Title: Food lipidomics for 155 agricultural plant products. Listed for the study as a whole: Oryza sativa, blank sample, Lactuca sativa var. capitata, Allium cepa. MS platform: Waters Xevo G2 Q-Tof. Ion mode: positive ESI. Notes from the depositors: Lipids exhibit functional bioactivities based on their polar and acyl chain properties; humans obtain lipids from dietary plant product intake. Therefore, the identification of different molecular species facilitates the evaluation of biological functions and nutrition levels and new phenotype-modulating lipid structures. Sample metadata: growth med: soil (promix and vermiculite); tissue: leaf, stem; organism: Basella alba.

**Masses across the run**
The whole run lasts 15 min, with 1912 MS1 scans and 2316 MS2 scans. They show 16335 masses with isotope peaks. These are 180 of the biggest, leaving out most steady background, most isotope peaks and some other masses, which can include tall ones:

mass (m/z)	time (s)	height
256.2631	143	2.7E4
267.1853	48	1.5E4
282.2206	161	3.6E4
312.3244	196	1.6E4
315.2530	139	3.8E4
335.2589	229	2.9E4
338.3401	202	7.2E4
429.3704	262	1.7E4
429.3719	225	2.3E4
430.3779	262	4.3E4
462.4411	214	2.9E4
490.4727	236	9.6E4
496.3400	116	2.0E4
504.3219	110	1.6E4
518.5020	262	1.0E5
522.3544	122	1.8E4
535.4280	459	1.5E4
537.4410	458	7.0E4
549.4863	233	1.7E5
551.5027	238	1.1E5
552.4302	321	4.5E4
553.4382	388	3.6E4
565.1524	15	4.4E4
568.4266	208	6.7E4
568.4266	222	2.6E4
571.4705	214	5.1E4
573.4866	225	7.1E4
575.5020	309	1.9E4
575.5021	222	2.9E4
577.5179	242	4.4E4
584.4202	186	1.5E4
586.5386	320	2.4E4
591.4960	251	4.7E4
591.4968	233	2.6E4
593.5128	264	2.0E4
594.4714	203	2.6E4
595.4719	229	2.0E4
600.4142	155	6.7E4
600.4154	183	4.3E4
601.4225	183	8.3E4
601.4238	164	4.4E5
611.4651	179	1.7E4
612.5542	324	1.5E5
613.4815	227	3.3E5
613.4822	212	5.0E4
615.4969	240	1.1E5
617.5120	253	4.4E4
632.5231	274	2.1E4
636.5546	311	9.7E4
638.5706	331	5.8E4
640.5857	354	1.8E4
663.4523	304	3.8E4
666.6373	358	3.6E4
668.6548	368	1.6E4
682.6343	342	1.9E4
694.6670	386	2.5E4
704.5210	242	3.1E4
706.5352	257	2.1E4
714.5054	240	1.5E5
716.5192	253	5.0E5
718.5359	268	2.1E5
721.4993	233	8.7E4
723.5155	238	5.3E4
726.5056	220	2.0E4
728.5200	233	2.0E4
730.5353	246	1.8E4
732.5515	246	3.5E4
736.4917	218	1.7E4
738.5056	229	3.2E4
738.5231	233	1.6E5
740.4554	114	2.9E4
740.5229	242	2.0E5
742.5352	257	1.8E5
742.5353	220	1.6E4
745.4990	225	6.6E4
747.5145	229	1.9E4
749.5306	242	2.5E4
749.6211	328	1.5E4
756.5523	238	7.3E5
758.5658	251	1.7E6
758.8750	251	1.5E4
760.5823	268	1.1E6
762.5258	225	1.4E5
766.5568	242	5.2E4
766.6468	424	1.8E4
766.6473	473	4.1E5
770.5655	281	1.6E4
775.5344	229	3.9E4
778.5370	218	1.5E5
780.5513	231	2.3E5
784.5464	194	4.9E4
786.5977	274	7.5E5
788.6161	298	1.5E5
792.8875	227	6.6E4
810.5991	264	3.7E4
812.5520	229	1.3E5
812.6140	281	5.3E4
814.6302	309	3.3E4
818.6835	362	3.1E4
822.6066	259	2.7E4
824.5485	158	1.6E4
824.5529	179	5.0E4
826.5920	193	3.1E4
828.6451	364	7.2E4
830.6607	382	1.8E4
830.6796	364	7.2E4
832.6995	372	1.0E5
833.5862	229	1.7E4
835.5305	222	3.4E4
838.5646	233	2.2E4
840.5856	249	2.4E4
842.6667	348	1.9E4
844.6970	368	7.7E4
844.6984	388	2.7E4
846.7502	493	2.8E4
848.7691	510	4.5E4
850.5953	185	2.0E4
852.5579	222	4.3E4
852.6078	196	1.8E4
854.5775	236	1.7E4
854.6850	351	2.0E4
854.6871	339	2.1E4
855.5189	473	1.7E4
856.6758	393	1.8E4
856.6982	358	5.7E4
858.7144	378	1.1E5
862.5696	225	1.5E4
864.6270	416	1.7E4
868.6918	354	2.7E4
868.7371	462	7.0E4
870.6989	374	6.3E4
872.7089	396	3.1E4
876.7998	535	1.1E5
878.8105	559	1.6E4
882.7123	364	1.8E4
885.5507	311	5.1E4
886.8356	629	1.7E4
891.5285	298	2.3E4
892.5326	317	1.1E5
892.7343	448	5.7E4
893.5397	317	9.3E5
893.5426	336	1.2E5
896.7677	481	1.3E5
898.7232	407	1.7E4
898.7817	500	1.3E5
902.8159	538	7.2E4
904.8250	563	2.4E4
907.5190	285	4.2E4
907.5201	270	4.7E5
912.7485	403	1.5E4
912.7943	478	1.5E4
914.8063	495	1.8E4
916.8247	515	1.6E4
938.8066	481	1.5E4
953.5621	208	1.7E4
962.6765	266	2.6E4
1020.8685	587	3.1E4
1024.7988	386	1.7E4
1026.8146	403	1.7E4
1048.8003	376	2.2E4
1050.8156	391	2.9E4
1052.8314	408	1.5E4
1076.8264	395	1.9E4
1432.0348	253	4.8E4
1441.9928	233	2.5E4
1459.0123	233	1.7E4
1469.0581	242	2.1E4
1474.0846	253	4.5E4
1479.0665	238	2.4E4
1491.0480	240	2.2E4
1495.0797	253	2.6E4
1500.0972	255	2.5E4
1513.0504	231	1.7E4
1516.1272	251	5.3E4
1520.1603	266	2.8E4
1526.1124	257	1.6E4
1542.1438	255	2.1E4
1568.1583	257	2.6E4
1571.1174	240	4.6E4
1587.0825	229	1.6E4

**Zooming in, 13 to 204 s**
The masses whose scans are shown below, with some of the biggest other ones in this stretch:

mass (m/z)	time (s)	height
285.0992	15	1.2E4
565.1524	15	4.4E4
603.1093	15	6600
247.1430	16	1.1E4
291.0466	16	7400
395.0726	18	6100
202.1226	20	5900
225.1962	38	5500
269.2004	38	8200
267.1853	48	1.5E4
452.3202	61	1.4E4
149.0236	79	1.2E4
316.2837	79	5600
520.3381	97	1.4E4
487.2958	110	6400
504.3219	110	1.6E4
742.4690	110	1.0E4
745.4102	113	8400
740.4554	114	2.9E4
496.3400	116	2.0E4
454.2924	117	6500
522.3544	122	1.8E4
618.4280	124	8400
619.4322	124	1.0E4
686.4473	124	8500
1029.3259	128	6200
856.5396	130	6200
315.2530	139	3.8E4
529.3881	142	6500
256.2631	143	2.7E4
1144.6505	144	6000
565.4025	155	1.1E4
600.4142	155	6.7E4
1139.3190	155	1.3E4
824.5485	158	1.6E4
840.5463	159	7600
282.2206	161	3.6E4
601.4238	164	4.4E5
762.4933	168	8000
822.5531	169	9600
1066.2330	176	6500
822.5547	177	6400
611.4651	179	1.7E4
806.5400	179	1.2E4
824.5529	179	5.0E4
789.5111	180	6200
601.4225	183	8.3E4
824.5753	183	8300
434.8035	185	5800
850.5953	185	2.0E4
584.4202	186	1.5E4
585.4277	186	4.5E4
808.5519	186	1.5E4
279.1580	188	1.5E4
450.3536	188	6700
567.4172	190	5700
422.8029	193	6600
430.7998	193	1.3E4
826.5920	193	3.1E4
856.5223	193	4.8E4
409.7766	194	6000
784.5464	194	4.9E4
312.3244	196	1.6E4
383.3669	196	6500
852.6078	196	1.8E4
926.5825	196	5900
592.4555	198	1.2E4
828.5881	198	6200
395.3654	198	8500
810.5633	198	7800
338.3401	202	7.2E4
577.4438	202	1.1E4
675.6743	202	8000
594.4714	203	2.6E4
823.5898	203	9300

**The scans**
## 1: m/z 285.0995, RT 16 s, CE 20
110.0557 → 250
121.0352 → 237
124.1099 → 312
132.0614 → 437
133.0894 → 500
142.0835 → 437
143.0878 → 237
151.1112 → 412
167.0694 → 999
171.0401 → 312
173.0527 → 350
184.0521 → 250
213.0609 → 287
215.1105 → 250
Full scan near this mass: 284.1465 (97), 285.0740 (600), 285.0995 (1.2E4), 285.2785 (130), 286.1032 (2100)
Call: The ion is C14H18KN2O2+. This ion alone may not settle the call. Some main peaks are unassigned, so the spectrum may be mixed.

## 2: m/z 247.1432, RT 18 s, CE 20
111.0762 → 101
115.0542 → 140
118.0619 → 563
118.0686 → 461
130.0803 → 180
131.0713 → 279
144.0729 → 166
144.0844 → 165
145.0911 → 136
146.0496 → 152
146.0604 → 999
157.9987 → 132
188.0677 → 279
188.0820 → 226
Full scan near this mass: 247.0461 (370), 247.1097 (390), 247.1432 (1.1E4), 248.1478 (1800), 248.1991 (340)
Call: Best ion formula, uncertain: C14H19N2O2+. Some main peaks are unassigned, so the spectrum may be mixed.

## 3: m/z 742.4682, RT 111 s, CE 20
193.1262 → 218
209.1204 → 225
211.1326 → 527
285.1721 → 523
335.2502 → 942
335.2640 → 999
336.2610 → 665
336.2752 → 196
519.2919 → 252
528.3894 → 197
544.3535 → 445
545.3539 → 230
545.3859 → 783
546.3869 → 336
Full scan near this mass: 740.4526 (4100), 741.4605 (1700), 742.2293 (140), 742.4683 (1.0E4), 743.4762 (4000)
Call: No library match. No confident formula.

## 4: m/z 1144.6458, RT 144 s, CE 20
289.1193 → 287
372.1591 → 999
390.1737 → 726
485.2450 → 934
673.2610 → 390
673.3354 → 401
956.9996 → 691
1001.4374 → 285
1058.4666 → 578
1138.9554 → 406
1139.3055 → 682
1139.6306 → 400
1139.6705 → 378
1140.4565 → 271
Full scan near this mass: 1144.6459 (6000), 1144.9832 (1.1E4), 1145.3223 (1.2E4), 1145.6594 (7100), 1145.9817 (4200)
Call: Likely multiply charged ion. This ion alone may not settle the call. Confidence 0.90. The spectrum may be mixed.

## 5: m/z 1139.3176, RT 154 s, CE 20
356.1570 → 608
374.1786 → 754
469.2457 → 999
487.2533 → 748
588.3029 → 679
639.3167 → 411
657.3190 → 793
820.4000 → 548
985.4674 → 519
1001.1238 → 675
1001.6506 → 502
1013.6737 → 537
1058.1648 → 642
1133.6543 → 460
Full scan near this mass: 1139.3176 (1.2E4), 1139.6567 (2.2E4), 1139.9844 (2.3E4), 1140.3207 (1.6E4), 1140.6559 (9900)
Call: Likely multiply charged ion. This ion alone may not settle the call. Confidence 0.90. The spectrum may be mixed.

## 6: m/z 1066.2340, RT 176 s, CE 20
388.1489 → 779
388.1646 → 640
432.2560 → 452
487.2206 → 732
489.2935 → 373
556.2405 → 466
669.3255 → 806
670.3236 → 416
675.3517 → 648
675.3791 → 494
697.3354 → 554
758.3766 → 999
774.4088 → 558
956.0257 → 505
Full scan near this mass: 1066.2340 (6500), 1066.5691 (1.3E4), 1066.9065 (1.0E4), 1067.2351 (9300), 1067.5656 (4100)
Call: Likely multiply charged ion. This ion alone may not settle the call. Confidence 0.90. The spectrum may be mixed.

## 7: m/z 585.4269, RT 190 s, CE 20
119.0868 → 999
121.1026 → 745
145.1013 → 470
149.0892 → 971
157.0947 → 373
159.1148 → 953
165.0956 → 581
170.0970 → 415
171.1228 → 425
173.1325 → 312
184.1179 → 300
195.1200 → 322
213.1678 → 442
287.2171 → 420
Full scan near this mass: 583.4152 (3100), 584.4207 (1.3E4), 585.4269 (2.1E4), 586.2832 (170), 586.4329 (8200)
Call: Best ion formula, uncertain: C40H57O3+. Some main peaks are unassigned, so the spectrum may be mixed.

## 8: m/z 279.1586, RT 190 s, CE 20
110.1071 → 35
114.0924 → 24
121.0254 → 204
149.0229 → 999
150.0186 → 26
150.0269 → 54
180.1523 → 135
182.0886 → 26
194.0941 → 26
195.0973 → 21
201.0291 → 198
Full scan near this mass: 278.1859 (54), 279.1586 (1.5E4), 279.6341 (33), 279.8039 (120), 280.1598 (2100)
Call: C16H23O4+; most likely C16H22O4 as [M+H]+. No structure assigned. Confidence 0.82. Class: Benzene and substituted derivatives.
Assigned peaks:
149.0229: C8H5O3+
Structure candidates for C16H22O4 [M+H]+, most likely first:
Dibutyl phthalate, CCCCOC(=O)c1ccccc1C(=O)OCCCC 33%
Diisobutyl phthalate, CC(C)COC(=O)c1ccccc1C(=O)OCC(C)C 7%
not listed 60%

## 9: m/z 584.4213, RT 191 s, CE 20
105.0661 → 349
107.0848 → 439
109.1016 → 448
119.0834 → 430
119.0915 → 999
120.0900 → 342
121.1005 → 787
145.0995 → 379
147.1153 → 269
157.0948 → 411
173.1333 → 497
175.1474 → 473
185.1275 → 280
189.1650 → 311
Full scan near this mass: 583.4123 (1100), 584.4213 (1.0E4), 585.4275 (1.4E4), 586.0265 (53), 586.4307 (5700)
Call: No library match. No confident formula. Low-mass fragments fit 173.1333 C13H17+, 109.1016 C8H13+.

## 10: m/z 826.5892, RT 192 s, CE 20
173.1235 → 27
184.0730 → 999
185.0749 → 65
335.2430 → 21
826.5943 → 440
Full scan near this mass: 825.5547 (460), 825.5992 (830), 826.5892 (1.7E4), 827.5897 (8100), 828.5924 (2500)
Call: C46H85NO9P+; most likely C46H84NO9P as [M+H]+. No structure assigned. Confidence 0.72.
Assigned peaks:
184.0730: C5H15NO4P+
826.5943: precursor

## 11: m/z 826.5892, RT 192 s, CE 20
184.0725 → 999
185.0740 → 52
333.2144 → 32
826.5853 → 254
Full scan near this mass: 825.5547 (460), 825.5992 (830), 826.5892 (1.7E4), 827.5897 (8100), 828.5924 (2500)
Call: Best ion formula, uncertain: C46H85NO9P+. Confidence 0.62.
Assigned peaks:
184.0725: C5H15NO4P+

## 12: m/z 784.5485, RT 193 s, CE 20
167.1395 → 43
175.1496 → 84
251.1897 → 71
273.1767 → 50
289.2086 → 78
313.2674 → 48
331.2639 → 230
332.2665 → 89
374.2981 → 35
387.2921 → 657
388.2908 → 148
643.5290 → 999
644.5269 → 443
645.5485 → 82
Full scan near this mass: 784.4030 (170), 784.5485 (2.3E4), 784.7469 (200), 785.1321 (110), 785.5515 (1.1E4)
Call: C43H79NO9P+; most likely C43H78NO9P as [M+H]+. No structure assigned. Confidence 0.80.
Assigned peaks:
331.2639: C22H35O2+
643.5290: C41H71O5+
644.5269: C40H70NO5+
645.5485: C41H73O5+

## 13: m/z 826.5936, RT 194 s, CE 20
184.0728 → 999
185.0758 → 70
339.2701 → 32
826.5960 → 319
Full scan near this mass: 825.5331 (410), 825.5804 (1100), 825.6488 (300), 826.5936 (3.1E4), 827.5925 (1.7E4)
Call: Best ion formula, uncertain: C46H85NO9P+. Confidence 0.62.
Assigned peaks:
184.0728: C5H15NO4P+
826.5960: precursor

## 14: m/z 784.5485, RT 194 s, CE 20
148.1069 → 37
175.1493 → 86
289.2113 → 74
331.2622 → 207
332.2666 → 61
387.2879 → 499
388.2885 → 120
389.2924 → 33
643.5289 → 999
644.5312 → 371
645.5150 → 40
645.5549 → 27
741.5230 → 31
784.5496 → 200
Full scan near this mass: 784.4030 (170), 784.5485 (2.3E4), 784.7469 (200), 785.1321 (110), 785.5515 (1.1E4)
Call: Best ion formula, uncertain: C43H79NO9P+. Confidence 0.82.
Assigned peaks:
175.1493: C13H19+
331.2622: C22H35O2+
387.2879: C25H39O3+
643.5289: C41H71O5+
784.5496: precursor

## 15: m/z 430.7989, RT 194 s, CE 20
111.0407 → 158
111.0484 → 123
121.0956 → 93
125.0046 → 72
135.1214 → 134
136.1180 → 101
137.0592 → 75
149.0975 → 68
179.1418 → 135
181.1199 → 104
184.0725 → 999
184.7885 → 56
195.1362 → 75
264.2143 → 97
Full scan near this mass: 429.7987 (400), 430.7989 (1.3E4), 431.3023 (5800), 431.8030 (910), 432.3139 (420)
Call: Likely multiply charged ion. This ion alone may not settle the call. Confidence 0.90.

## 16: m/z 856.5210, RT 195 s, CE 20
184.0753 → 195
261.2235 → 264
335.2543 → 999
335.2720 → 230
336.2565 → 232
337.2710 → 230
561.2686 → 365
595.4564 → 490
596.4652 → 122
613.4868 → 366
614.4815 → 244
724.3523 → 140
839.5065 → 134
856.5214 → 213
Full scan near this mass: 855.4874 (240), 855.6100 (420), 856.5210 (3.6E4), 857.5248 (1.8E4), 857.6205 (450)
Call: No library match. No confident formula.

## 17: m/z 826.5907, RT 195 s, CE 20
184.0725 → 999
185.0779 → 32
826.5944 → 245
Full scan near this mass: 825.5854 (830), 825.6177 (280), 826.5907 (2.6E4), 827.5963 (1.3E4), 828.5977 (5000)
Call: Best ion formula, uncertain: C46H85NO9P+. Confidence 0.51.
Assigned peaks:
184.0725: C5H15NO4P+
826.5944: precursor

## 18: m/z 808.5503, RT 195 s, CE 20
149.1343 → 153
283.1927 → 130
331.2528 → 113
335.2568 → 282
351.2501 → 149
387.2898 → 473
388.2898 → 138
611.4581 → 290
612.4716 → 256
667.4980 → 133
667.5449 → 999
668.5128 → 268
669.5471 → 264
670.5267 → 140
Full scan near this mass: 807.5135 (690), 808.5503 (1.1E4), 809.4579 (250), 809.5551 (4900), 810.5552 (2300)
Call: Likely the lipid PE 40:6;O (C45H78NO9P, [M+H]+). This scan alone may not settle the call. Confidence 0.77.
Assigned peaks:
335.2568: C21H35O3+
387.2898: C25H39O3+
611.4581: C39H64O3P+
667.4980: C42H67O6+
667.5449: C40H76O5P+
669.5471: C43H73O5+

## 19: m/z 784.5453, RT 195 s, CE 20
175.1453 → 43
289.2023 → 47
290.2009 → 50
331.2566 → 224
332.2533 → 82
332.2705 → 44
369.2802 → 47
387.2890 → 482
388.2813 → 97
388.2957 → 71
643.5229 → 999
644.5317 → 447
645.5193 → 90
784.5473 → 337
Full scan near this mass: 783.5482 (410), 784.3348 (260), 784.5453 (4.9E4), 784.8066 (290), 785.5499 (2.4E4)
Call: Best ion formula, uncertain: C43H79NO9P+. Confidence 0.82.
Assigned peaks:
289.2023: C15H29O5+
369.2802: C25H37O2+
387.2890: C25H39O3+
388.2957: C21H43NO3P+
643.5229: C41H72O3P+
645.5193: C37H74O6P+
784.5473: precursor

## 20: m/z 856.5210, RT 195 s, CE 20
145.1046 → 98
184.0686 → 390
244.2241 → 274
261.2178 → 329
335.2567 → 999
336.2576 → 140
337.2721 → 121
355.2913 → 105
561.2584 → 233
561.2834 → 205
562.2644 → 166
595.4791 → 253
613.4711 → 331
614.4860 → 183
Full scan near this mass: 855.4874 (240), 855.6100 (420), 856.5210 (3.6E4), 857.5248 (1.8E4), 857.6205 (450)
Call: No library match. No confident formula.

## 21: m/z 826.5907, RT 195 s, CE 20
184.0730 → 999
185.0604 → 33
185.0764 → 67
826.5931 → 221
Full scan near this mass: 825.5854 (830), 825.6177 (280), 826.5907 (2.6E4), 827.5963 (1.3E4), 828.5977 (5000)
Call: Best ion formula, uncertain: C46H85NO9P+. Confidence 0.62.
Assigned peaks:
184.0730: C5H15NO4P+
826.5931: precursor

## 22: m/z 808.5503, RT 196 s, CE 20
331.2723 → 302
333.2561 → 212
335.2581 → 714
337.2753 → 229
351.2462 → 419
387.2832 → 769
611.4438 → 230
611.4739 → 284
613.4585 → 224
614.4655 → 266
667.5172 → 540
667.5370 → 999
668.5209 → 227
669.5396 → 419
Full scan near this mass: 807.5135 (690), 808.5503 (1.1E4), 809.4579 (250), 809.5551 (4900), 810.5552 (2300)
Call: Best ion formula, uncertain: C45H79NO9P+. This scan alone may not settle the call. Confidence 0.81.
Assigned peaks:
335.2581: C21H35O3+
337.2753: C21H37O3+
669.5396: C43H74O3P+

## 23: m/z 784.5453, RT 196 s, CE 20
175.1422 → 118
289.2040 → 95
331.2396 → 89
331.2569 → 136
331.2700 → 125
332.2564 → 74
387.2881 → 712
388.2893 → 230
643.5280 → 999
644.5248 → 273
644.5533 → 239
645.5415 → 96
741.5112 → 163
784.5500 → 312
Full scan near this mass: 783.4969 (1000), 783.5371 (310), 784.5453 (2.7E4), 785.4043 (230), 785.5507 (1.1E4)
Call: C43H79NO9P+; most likely C43H78NO9P as [M+H]+. No structure assigned. Confidence 0.77.
Assigned peaks:
387.2881: C25H39O3+
643.5280: C41H71O5+
644.5248: C40H70NO5+
741.5112: C41H74O9P+
784.5500: precursor

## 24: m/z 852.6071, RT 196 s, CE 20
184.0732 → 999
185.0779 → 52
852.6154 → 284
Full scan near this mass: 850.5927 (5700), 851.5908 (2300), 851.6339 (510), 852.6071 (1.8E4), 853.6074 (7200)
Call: C48H87NO9P+; most likely C48H86NO9P as [M+H]+. No structure assigned. This scan alone may not settle the call. Confidence 0.75.
Assigned peaks:
184.0732: C5H15NO4P+
852.6154: precursor

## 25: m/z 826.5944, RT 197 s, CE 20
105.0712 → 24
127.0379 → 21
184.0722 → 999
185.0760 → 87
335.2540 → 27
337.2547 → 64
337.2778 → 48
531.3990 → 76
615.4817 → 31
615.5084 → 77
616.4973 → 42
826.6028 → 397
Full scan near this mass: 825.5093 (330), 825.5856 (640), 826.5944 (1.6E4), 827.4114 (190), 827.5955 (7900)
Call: Likely the lipid PC 38:4;O (C46H84NO9P, [M+H]+). Confidence 0.82.
Assigned peaks:
184.0722: C5H15NO4P+
337.2547: C24H33O+
531.3990: C33H56O3P+
826.6028: precursor

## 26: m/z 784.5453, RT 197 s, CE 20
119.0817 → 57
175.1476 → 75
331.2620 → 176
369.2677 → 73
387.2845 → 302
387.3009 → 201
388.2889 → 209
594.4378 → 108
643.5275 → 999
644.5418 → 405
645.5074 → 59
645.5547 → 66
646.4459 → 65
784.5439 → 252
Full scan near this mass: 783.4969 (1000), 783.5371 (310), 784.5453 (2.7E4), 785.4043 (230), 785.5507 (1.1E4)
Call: C43H79NO9P+; most likely C43H78NO9P as [M+H]+. No structure assigned. Confidence 0.78.
Assigned peaks:
175.1476: C13H19+
331.2620: C22H35O2+
387.3009: C22H44O3P+
643.5275: C41H71O5+
645.5074: C40H69O6+
646.4459: C34H65NO8P+
784.5439: precursor

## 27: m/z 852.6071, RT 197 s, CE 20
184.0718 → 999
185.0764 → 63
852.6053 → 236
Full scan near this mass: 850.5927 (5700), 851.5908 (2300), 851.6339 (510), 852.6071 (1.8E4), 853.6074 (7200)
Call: Best ion formula, uncertain: C48H87NO9P+. Confidence 0.81.

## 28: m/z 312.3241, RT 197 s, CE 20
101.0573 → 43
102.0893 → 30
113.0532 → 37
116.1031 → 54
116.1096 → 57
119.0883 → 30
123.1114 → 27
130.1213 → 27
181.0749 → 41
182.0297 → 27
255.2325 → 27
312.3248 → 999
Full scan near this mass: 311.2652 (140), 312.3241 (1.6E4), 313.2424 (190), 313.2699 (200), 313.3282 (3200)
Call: Best ion formula, uncertain: C20H42NO+. This scan alone may not settle the call.

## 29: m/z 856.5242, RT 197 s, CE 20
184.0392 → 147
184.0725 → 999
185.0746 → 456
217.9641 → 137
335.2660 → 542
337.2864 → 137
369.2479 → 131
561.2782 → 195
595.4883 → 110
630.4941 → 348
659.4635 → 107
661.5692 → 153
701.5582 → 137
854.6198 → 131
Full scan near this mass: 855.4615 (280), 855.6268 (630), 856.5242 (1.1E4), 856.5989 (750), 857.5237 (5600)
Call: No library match. No confident formula.

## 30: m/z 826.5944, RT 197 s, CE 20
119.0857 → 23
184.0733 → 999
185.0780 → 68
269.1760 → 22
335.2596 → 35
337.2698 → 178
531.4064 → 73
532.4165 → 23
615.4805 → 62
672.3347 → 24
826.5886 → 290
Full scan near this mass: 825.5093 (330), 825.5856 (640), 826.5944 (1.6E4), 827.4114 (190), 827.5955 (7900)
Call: Best ion formula, uncertain: C46H85NO9P+. Confidence 0.72. Class: Glycerophospholipids.
Assigned peaks:
184.0733: C5H15NO4P+
531.4064: C33H55O5+
826.5886: precursor

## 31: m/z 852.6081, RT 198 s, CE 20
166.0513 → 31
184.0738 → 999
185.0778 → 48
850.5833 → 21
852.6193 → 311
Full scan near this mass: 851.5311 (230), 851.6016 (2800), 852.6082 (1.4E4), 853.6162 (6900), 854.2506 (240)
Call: C48H87NO9P+; most likely C48H86NO9P as [M+H]+. No structure assigned. This scan alone may not settle the call. Confidence 0.75.
Assigned peaks:
184.0738: C5H15NO4P+
852.6193: precursor

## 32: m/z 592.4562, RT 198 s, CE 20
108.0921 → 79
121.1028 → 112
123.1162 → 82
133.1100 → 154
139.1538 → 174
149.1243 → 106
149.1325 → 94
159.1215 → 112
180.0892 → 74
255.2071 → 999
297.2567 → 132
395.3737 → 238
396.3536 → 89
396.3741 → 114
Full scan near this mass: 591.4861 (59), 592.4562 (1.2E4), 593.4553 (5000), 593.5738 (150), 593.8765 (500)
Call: Best ion formula, uncertain: C35H62NO6+. Some main peaks are unassigned, so the spectrum may be mixed.

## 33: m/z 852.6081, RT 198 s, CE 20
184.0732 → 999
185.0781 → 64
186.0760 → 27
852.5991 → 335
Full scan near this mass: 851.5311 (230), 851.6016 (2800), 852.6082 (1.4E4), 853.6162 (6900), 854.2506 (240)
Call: C48H87NO9P+; most likely C48H86NO9P as [M+H]+. No structure assigned. This scan alone may not settle the call. Confidence 0.75.
Assigned peaks:
184.0732: C5H15NO4P+

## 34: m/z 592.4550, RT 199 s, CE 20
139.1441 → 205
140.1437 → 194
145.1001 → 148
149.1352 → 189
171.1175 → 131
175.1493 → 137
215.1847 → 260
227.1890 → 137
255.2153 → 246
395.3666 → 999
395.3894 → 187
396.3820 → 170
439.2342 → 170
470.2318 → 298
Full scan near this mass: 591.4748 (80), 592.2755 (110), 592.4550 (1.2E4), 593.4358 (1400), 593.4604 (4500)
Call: Tentatively Stigmasterol glucoside, CCC(C=CC(C)C1CCC2C3CC=C4CC(OC5OC(CO)C(O)C(O)C5O)CCC4(C)C3CCC12C)C(C)C or a related isomer (C35H58O6, [M+NH4]+). Confidence 0.56. Class: Steroids and steroid derivatives.
Assigned peaks:
145.1001: C11H13+
171.1175: C13H15+
175.1493: C13H19+
395.3666: C29H47+
395.3894: C26H51O2+
396.3820: C25H50NO2+
Structure candidates for C35H58O6 [M+NH4]+, most likely first:
Stigmasterol glucoside, CCC(C=CC(C)C1CCC2C3CC=C4CC(OC5OC(CO)C(O)C(O)C5O)CCC4(C)C3CCC12C)C(C)C 26%
Clerosterol glucoside, C=C(C)C(CC)CCC(C)C1CCC2C3CC=C4CC(OC5OC(CO)C(O)C(O)C5O)CCC4(C)C3CCC12C 7%
not listed 67%

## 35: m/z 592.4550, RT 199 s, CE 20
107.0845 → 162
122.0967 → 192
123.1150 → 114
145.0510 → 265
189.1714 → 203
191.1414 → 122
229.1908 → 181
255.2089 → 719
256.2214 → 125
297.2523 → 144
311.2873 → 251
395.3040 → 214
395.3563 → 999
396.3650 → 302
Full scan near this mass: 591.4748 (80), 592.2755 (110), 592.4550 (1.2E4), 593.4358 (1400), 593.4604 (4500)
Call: Best ion formula, uncertain: C35H62NO6+. Confidence 0.69.
Assigned peaks:
107.0845: C8H11+
122.0967: C8H12N+
255.2089: C19H27+
396.3650: C28H46N+

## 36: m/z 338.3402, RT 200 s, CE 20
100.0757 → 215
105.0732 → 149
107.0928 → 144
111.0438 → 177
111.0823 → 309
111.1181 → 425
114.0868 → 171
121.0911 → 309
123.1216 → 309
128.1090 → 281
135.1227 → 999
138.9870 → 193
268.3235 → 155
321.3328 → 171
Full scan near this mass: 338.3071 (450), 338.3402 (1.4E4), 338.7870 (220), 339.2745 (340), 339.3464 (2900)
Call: The ion is C22H44NO+. This scan alone may not settle the call. Some main peaks are unassigned, so the spectrum may be mixed.

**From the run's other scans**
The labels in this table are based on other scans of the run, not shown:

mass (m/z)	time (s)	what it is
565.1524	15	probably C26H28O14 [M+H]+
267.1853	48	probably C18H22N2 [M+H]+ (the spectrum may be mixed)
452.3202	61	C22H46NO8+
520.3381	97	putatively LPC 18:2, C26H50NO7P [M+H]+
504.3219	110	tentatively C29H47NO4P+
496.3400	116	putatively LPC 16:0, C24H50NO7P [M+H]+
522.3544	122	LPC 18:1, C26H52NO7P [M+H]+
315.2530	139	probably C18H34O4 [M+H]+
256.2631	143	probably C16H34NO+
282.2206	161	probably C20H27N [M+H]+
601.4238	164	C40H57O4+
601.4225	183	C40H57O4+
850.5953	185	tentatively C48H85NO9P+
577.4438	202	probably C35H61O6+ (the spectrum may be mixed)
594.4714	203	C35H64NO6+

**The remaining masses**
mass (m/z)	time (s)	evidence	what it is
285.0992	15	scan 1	probably C14H18KN2O2+ (the spectrum may be mixed)
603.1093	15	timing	probably [M+K]+ of the molecule that gives 565.1524 (C26H28O14)
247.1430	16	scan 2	tentatively C14H19N2O2+ (the spectrum may be mixed)
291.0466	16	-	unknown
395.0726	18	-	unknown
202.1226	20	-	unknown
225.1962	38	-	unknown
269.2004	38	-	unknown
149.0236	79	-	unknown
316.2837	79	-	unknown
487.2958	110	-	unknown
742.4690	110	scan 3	unknown
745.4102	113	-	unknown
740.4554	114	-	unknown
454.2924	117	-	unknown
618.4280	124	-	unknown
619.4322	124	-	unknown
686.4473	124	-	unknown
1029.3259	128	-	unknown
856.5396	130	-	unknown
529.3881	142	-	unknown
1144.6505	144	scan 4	probably a multiply charged ion
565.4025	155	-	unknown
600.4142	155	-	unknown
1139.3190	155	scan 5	probably a multiply charged ion
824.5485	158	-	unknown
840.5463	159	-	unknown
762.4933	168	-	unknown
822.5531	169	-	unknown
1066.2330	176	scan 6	probably a multiply charged ion
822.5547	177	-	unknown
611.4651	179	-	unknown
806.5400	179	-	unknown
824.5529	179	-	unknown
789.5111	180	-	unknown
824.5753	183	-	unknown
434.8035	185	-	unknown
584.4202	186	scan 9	unknown
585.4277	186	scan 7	tentatively C40H57O3+ (the spectrum may be mixed)
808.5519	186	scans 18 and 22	likely PE 40:6;O, C45H78NO9P [M+H]+
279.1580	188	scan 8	probably C16H22O4 [M+H]+
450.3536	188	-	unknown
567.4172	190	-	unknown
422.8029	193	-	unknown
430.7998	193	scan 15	probably a multiply charged ion
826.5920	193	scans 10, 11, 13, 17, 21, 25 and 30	likely PC 38:4;O, C46H84NO9P [M+H]+
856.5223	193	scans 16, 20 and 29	unknown
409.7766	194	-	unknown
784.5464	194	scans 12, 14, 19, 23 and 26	probably C43H78NO9P [M+H]+
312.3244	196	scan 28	tentatively C20H42NO+
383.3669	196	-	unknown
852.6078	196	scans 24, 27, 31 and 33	probably C48H86NO9P [M+H]+
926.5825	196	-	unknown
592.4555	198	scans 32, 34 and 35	tentatively Stigmasterol glucoside or an isomer, C35H58O6 [M+NH4]+
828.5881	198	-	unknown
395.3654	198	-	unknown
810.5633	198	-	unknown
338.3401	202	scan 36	probably C22H44NO+ (the spectrum may be mixed)
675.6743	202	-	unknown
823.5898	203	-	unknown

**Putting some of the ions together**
- At 15 s, 2 masses probably come from one molecule, C26H28O14: 565.1524 [M+H]+ and 603.1093 [M+K]+.